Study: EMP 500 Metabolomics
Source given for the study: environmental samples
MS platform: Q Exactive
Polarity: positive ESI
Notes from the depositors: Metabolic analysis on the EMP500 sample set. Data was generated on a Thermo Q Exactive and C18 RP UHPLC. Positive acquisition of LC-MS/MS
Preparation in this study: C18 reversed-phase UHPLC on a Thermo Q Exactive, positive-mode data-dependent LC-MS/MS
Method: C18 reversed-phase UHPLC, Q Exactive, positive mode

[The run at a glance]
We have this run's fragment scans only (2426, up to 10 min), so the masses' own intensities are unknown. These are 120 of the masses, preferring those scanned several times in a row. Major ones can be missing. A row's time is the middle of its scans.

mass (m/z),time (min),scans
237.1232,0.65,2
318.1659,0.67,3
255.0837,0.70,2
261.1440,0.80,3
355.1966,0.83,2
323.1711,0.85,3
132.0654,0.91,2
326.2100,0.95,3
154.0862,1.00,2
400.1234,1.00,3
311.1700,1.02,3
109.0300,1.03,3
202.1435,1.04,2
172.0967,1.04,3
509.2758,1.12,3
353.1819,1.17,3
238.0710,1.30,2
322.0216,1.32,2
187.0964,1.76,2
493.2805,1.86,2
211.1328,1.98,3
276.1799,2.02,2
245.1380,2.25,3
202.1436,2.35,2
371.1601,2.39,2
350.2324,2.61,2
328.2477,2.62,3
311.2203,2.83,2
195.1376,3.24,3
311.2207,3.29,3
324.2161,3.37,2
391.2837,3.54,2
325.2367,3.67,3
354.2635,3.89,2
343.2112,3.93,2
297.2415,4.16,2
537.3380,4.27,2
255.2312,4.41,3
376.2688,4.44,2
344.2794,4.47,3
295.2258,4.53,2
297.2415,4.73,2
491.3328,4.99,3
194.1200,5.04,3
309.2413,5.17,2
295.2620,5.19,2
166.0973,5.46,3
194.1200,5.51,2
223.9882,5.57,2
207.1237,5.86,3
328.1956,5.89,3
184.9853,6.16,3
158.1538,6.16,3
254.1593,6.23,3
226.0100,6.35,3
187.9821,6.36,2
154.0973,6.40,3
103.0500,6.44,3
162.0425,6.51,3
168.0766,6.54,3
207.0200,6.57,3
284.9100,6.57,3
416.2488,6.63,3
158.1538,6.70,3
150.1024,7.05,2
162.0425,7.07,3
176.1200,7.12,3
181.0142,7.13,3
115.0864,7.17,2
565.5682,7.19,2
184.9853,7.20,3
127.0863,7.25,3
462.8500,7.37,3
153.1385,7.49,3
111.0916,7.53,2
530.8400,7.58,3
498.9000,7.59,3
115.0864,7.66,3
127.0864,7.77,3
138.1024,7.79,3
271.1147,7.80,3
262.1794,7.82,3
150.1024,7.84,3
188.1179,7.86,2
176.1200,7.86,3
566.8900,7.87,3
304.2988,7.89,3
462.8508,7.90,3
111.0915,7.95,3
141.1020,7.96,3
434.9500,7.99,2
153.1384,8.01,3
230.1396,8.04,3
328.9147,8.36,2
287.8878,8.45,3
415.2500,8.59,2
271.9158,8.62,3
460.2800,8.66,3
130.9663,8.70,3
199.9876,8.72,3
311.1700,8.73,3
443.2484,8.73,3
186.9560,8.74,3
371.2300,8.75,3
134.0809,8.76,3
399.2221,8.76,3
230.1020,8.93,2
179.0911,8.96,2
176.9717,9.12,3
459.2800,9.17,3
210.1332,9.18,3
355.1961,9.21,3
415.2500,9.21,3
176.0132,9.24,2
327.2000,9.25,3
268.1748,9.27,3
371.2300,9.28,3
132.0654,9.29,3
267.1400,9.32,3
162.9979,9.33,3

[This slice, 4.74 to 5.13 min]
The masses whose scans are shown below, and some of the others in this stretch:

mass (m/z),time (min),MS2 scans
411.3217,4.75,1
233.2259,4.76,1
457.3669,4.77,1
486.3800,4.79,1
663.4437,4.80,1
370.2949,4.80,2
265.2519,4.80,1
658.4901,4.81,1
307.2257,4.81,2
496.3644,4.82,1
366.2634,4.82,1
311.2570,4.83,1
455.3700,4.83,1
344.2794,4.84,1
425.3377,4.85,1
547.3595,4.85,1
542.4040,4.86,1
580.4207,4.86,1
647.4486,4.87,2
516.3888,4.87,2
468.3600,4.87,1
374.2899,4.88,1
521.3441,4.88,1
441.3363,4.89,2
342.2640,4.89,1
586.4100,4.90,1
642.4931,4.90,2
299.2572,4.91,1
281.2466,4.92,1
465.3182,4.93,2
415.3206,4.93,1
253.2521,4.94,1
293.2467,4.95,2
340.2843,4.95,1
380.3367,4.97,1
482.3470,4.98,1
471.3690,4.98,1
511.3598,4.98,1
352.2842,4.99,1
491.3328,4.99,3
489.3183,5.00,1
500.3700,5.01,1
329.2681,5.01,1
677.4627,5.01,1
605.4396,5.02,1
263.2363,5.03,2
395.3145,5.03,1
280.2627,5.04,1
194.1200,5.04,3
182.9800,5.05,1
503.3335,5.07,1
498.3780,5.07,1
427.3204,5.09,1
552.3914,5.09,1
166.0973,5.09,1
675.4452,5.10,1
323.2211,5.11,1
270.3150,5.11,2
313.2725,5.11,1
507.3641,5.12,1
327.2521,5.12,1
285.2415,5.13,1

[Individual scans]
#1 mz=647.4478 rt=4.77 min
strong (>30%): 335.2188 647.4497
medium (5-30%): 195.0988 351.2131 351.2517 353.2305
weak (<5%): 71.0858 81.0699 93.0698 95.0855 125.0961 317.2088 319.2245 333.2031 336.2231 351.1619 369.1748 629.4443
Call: Best ion formula, uncertain: C36H64NaO8+. This scan alone may not settle the call. Estimated probability 0.84.
Fragment ions:
71.0858 = C5H11+
81.0699 = C6H9+
93.0698 = C7H9+
95.0855 = C7H11+
125.0961 = C8H13O+
195.0988 = C9H16NaO3+
317.2088 = C18H30NaO3+
319.2245 = C18H32NaO3+
333.2031 = C18H30NaO4+
335.2188 = C18H32NaO4+
351.2131 = C18H32NaO5+
647.4497 = C36H64NaO8+ precursor

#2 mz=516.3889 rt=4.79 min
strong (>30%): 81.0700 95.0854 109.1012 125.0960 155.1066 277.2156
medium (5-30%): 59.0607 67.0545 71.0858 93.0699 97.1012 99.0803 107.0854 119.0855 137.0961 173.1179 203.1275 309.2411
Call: Likely formula C28H50O7 ([M+NH4]+, ion C28H54NO7+). Estimated probability 0.87.
Fragment ions:
67.0545 = C5H7+
71.0858 = C5H11+
81.0700 = C6H9+
93.0699 = C7H9+
95.0854 = C7H11+
97.1012 = C7H13+
99.0803 = C6H11O+
107.0854 = C8H11+
109.1012 = C8H13+
119.0855 = C9H11+
125.0960 = C8H13O+
137.0961 = C9H13O+
155.1066 = C9H15O2+
173.1179 = C9H17O3+
203.1275 = C10H19O4+
277.2156 = C18H29O2+
309.2411 = C19H33O3+

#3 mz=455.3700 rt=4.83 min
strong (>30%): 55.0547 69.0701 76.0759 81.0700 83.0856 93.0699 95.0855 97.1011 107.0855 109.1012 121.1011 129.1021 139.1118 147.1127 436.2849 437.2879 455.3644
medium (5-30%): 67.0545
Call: Small ions: 147.1127 C6H15N2O2+, 121.1011 C9H13+, 109.1012 C8H13+, 107.0855 C8H11+, 97.1011 C7H13+, 95.0855 C7H11+, 93.0699 C7H9+, 83.0856 C6H11+, 81.0700 C6H9+, 76.0759 C3H10NO+, 69.0701 C5H9+, 67.0545 C5H7+, 55.0547 C4H7+.

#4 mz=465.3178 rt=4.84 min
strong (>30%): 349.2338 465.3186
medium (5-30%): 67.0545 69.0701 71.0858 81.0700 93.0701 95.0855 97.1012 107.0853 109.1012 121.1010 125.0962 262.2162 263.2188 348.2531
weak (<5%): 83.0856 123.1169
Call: Small ions: 125.0962 C8H13O+, 123.1169 C9H15+, 121.1010 C9H13+, 109.1012 C8H13+, 107.0853 C8H11+, 97.1012 C7H13+, 95.0855 C7H11+, 93.0701 C7H9+, 83.0856 C6H11+, 81.0700 C6H9+, 71.0858 C5H11+, 69.0701 C5H9+, 67.0545 C5H7+.

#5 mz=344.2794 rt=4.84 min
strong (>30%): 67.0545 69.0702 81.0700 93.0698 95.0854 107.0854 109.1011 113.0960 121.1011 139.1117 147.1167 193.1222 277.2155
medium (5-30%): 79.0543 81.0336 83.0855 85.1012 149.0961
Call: Likely formula C19H34O4 ([M+NH4]+, ion C19H38NO4+). Estimated probability 0.83.
Fragment ions:
67.0545 = C5H7+
69.0702 = C5H9+
79.0543 = C6H7+
81.0336 = C5H5O+
81.0700 = C6H9+
83.0855 = C6H11+
85.1012 = C6H13+
93.0698 = C7H9+
95.0854 = C7H11+
107.0854 = C8H11+
109.1011 = C8H13+
113.0960 = C7H13O+
121.1011 = C9H13+
139.1117 = C9H15O+
147.1167 = C11H15+
149.0961 = C10H13O+
277.2155 = C18H29O2+

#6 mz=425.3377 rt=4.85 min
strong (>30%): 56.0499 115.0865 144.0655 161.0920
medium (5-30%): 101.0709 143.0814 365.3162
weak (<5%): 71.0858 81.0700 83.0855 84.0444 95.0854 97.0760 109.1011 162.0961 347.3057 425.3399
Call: Likely formula C24H44N2O4 ([M+H]+, ion C24H45N2O4+). Estimated probability 0.97. Class: Carboxylic acids and derivatives.
Fragment ions:
56.0499 = C3H6N+
101.0709 = C4H9N2O+
115.0865 = C5H11N2O+
143.0814 = C6H11N2O2+
144.0655 = C6H10NO3+
161.0920 = C6H13N2O3+
347.3057 = C22H39N2O+ (loss of C2H6O3)
365.3162 = C22H41N2O2+ (loss of C2H4O2)
425.3399 = C24H45N2O4+ precursor

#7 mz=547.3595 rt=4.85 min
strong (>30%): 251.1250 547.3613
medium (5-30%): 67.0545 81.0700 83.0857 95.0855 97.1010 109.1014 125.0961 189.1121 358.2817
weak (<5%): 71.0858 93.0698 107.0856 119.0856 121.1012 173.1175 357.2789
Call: Ranked ion formulas (unconfirmed): C30H52NaO7+, score 0.13; C27H51N2O9+, score 0.12. Small ions: 173.1175 C9H17O3+, 121.1012 C9H13+, 119.0856 C9H11+, 109.1014 C8H13+, 107.0856 C8H11+, 97.1010 C7H13+, 95.0855 C7H11+, 93.0698 C7H9+, 83.0857 C6H11+, 81.0700 C6H9+, 71.0858 C5H11+, 67.0545 C5H7+.

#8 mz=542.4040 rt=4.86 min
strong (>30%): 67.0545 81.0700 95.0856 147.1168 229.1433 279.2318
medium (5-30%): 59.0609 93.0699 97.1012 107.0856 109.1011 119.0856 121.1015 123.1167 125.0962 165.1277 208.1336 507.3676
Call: Best ion formula, uncertain: C30H56NO7+. Estimated probability 0.66.
Fragment ions:
67.0545 = C5H7+
81.0700 = C6H9+
93.0699 = C7H9+
95.0856 = C7H11+
97.1012 = C7H13+
107.0856 = C8H11+
109.1011 = C8H13+
119.0856 = C9H11+
121.1015 = C9H13+
123.1167 = C9H15+
125.0962 = C8H13O+
147.1168 = C11H15+
165.1277 = C11H17O+
208.1336 = C12H18NO2+
229.1433 = C12H21O4+
279.2318 = C18H31O2+
507.3676 = C30H51O6+ (loss of H2O + NH3)

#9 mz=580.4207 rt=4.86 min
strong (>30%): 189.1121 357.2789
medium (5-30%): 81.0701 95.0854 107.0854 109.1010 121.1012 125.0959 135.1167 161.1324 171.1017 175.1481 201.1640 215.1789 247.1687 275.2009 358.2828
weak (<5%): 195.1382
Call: Likely formula C33H54O7 ([M+NH4]+, ion C33H58NO7+). Estimated probability 0.99. Class: Steroids and steroid derivatives.
Fragment ions:
81.0701 = C6H9+
95.0854 = C7H11+
107.0854 = C8H11+
109.1010 = C8H13+
121.1012 = C9H13+
125.0959 = C8H13O+
135.1167 = C10H15+
161.1324 = C12H17+
171.1017 = C9H15O3+
175.1481 = C13H19+
189.1121 = C9H17O4+
195.1382 = C12H19O2+
201.1640 = C15H21+
215.1789 = C16H23+
247.1687 = C16H23O2+
275.2009 = C18H27O2+
357.2789 = C24H37O2+

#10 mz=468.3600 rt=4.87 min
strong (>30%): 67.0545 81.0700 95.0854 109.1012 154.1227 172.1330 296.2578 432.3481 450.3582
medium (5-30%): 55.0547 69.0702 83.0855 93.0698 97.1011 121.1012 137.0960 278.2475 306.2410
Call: Small ions: 121.1012 C9H13+, 109.1012 C8H13+, 97.1011 C7H13+, 95.0854 C7H11+, 93.0698 C7H9+, 83.0855 C6H11+, 81.0700 C6H9+, 69.0702 C5H9+, 67.0545 C5H7+, 55.0547 C4H7+.

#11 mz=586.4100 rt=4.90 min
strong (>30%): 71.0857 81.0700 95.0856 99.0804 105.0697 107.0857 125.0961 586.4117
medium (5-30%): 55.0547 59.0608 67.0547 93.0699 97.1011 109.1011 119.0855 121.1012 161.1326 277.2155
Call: Best ion formula, uncertain: C35H56NO6+. Estimated probability 0.55.
Fragment ions:
55.0547 = C4H7+
67.0547 = C5H7+
71.0857 = C5H11+
81.0700 = C6H9+
93.0699 = C7H9+
95.0856 = C7H11+
97.1011 = C7H13+
99.0804 = C6H11O+
105.0697 = C8H9+
107.0857 = C8H11+
109.1011 = C8H13+
119.0855 = C9H11+
121.1012 = C9H13+
125.0961 = C8H13O+
161.1326 = C12H17+
277.2155 = C18H29O2+
586.4117 = C35H56NO6+ precursor

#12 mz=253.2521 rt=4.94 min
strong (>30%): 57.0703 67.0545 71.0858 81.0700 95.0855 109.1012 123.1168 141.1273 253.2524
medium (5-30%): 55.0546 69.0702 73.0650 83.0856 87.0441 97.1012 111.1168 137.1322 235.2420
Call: Ion formula C17H33O+; adduct and structure open. Estimated probability 1.00. Class: Fatty Acyls.
Fragment ions:
55.0546 = C4H7+
57.0703 = C4H9+
67.0545 = C5H7+
69.0702 = C5H9+
71.0858 = C5H11+
73.0650 = C4H9O+
81.0700 = C6H9+
83.0856 = C6H11+
95.0855 = C7H11+
97.1012 = C7H13+
109.1012 = C8H13+
111.1168 = C8H15+
123.1168 = C9H15+
137.1322 = C10H17+
141.1273 = C9H17O+
235.2420 = C17H31+ (loss of H2O)
253.2524 = C17H33O+ precursor

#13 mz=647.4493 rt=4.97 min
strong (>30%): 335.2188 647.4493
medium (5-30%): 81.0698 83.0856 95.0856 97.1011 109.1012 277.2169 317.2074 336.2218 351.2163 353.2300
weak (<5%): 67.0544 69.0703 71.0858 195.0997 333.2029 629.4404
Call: Ion formula C36H64NaO8+; adduct and structure open. Estimated probability 0.93.
Fragment ions:
67.0544 = C5H7+
69.0703 = C5H9+
71.0858 = C5H11+
81.0698 = C6H9+
83.0856 = C6H11+
95.0856 = C7H11+
97.1011 = C7H13+
109.1012 = C8H13+
195.0997 = C9H16NaO3+
277.2169 = C18H29O2+
317.2074 = C18H30NaO3+
333.2029 = C18H30NaO4+
335.2188 = C18H32NaO4+
351.2163 = C20H31O5+
629.4404 = C36H62NaO7+ (loss of H2O)
647.4493 = C36H64NaO8+ precursor

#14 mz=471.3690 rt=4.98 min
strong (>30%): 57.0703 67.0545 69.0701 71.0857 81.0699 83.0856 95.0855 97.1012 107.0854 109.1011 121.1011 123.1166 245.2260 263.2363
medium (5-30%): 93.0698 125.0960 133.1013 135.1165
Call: Likely formula C27H50O6 ([M+H]+, ion C27H51O6+). Estimated probability 0.71.
Fragment ions:
57.0703 = C4H9+
67.0545 = C5H7+
69.0701 = C5H9+
71.0857 = C5H11+
81.0699 = C6H9+
83.0856 = C6H11+
93.0698 = C7H9+
95.0855 = C7H11+
97.1012 = C7H13+
107.0854 = C8H11+
109.1011 = C8H13+
121.1011 = C9H13+
123.1166 = C9H15+
125.0960 = C8H13O+
133.1013 = C10H13+
135.1165 = C10H15+
245.2260 = C18H29+
263.2363 = C18H31O+

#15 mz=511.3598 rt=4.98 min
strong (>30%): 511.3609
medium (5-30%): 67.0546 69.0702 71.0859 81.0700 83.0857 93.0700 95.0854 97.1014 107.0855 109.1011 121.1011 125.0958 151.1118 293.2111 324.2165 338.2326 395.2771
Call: Small ions: 121.1011 C9H13+, 109.1011 C8H13+, 107.0855 C8H11+, 97.1014 C7H13+, 95.0854 C7H11+, 93.0700 C7H9+, 83.0857 C6H11+, 81.0700 C6H9+, 71.0859 C5H11+, 69.0702 C5H9+, 67.0546 C5H7+.

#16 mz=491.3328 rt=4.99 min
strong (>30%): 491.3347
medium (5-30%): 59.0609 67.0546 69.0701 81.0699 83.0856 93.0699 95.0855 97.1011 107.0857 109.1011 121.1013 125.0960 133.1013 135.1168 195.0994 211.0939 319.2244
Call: Small ions: 135.1168 C10H15+, 133.1013 C10H13+, 121.1013 C9H13+, 109.1011 C8H13+, 107.0857 C8H11+, 97.1011 C7H13+, 95.0855 C7H11+, 93.0699 C7H9+, 83.0856 C6H11+, 81.0699 C6H9+, 69.0701 C5H9+, 67.0546 C5H7+, 59.0609 C2H7N2+.

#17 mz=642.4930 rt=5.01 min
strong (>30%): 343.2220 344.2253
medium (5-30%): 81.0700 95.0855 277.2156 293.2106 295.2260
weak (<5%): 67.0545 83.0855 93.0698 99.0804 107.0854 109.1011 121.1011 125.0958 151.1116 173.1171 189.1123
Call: Ion formula C36H68NO8+; adduct and structure open. This ion alone may not settle the call. Much of the strong signal is not assigned to this ion.

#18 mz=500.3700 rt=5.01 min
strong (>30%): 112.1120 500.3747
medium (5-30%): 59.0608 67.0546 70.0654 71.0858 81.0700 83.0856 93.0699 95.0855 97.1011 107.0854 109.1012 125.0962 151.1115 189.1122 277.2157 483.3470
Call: Best ion formula, uncertain: C31H50NO4+. This scan alone may not settle the call. Estimated probability 0.72.
Fragment ions:
67.0546 = C5H7+
70.0654 = C4H8N+
71.0858 = C5H11+
81.0700 = C6H9+
83.0856 = C6H11+
93.0699 = C7H9+
95.0855 = C7H11+
97.1011 = C7H13+
107.0854 = C8H11+
109.1012 = C8H13+
112.1120 = C7H14N+
125.0962 = C8H13O+
151.1115 = C10H15O+
189.1122 = C9H17O4+
277.2157 = C18H29O2+
483.3470 = C31H47O4+ (loss of NH3)
500.3747 = C31H50NO4+ precursor

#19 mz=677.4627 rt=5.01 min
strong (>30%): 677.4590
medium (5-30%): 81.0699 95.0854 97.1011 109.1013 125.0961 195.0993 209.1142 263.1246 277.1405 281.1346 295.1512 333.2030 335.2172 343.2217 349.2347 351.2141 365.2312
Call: Small ions: 109.1013 C8H13+, 97.1011 C7H13+, 95.0854 C7H11+, 81.0699 C6H9+.

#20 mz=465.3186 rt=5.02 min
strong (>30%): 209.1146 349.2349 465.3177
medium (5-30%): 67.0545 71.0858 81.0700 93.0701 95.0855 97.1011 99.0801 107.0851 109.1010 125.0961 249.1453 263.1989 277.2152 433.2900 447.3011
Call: Best ion formula, uncertain: C27H45O6+. This ion alone may not settle the call.

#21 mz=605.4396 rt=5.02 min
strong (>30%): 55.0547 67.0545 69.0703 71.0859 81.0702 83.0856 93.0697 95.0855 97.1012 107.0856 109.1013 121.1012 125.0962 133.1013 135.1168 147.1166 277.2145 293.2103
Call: Ion formula C36H61O7+; adduct and structure open. Estimated probability 0.93.
Fragment ions:
55.0547 = C4H7+
67.0545 = C5H7+
69.0703 = C5H9+
71.0859 = C5H11+
81.0702 = C6H9+
83.0856 = C6H11+
93.0697 = C7H9+
95.0855 = C7H11+
97.1012 = C7H13+
107.0856 = C8H11+
109.1013 = C8H13+
121.1012 = C9H13+
125.0962 = C8H13O+
133.1013 = C10H13+
135.1168 = C10H15+
147.1166 = C11H15+
277.2145 = C18H29O2+
293.2103 = C18H29O3+

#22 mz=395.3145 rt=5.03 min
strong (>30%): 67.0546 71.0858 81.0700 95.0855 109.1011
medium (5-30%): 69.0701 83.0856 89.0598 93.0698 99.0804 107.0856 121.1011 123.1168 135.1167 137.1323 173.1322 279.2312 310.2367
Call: Ion formula C24H43O4+; adduct and structure open. Estimated probability 0.94. Class: Fatty Acyls.
Fragment ions:
67.0546 = C5H7+
69.0701 = C5H9+
71.0858 = C5H11+
81.0700 = C6H9+
83.0856 = C6H11+
93.0698 = C7H9+
95.0855 = C7H11+
99.0804 = C6H11O+
107.0856 = C8H11+
109.1011 = C8H13+
121.1011 = C9H13+
123.1168 = C9H15+
135.1167 = C10H15+
137.1323 = C10H17+
173.1322 = C13H17+
279.2312 = C18H31O2+

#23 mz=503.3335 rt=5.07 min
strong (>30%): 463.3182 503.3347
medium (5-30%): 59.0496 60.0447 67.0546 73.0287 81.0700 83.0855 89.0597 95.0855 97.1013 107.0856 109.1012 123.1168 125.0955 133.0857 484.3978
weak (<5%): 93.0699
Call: Best ion formula, uncertain: C25H52KO7+. This ion alone may not settle the call. Estimated probability 0.67.
Fragment ions:
59.0496 = C3H7O+
67.0546 = C5H7+
73.0287 = C3H5O2+
81.0700 = C6H9+
83.0855 = C6H11+
93.0699 = C7H9+
95.0855 = C7H11+
97.1013 = C7H13+
107.0856 = C8H11+
109.1012 = C8H13+
123.1168 = C9H15+
125.0955 = C8H13O+
503.3347 = C25H52KO7+ precursor

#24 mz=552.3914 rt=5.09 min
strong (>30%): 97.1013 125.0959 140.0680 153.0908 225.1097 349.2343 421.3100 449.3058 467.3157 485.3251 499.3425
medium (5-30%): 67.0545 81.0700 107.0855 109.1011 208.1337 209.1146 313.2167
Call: Small ions: 109.1011 C8H13+, 107.0855 C8H11+, 97.1013 C7H13+, 81.0700 C6H9+, 67.0545 C5H7+.

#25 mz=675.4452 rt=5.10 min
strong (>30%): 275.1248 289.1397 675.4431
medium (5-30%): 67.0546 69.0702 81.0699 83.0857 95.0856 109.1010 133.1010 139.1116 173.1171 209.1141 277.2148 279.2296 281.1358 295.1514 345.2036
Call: Ranked ion formulas (unconfirmed): C37H64NaO9+, score 0.10. Small ions: 133.1010 C10H13+, 109.1010 C8H13+, 95.0856 C7H11+, 83.0857 C6H11+, 81.0699 C6H9+, 69.0702 C5H9+, 67.0546 C5H7+.

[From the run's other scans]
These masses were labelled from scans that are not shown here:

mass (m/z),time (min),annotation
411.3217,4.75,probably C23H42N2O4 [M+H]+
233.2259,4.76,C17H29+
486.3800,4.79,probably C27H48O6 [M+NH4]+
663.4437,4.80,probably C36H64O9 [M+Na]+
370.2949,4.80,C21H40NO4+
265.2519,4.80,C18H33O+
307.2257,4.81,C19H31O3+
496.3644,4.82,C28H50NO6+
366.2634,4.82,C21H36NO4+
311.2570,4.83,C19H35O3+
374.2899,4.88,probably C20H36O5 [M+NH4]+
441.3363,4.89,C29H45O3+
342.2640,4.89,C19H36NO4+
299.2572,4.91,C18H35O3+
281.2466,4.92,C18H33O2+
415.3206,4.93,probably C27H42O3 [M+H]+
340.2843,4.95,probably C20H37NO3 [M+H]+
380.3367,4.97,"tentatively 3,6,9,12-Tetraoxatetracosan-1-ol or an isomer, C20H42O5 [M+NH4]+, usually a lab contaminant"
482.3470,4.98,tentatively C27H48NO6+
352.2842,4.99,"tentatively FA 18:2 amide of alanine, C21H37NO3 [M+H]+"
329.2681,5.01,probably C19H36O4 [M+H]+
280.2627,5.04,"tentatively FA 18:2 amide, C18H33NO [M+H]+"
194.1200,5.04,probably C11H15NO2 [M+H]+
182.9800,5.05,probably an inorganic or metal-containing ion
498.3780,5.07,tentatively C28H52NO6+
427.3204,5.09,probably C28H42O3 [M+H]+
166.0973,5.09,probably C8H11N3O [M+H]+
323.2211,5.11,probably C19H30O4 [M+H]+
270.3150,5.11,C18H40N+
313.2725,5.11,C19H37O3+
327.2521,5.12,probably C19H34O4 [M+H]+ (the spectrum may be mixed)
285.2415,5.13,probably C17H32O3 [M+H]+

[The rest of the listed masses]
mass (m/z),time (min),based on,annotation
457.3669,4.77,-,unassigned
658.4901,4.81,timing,probably [M+NH4]+ of the molecule that gives 663.4437 (C36H64O9)
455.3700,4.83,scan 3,unassigned
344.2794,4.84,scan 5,probably C19H34O4 [M+NH4]+
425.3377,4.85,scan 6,probably C24H44N2O4 [M+H]+
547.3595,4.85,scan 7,unassigned
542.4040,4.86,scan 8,tentatively C30H56NO7+
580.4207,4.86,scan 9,probably C33H54O7 [M+NH4]+
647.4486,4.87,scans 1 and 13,tentatively C36H64NaO8+
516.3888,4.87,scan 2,probably C28H50O7 [M+NH4]+
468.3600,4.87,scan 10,unassigned
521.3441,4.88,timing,probably [M+Na]+ of the molecule that gives 516.3888 (C28H50O7)
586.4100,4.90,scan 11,tentatively C35H56NO6+
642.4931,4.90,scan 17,probably C36H68NO8+ (the spectrum may be mixed)
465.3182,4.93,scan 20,tentatively C27H45O6+
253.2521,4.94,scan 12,C17H33O+
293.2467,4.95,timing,probably [M+H-2H2O]+ of the molecule that gives 329.2681 (C19H36O4)
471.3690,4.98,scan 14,probably C27H50O6 [M+H]+
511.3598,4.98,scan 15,unassigned
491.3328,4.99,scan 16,unassigned
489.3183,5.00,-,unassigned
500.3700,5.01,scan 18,tentatively C31H50NO4+
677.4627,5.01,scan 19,unassigned
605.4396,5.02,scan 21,C36H61O7+
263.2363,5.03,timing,probably [M+H-NH3]+ of the molecule that gives 280.2627 (tentatively FA 18:2 amide)
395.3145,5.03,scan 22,C24H43O4+
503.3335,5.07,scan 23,tentatively C25H52KO7+
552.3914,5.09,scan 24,unassigned
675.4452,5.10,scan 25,unassigned
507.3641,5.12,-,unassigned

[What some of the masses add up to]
- At 4.80 min, 2 masses probably come from one molecule, C36H64O9: 663.4437 [M+Na]+ and 658.4901 [M+NH4]+.
- At 4.87 min, 2 masses probably come from one molecule, C28H50O7: 516.3888 [M+NH4]+ and 521.3441 [M+Na]+.
- At 5.01 min, 2 masses probably come from one molecule, C19H36O4: 329.2681 [M+H]+ and 293.2467 [M+H-2H2O]+.
- At 5.04 min, 2 masses probably come from one molecule, tentatively FA 18:2 amide (C18H33NO): 280.2627 [M+H]+ and 263.2363 [M+H-NH3]+.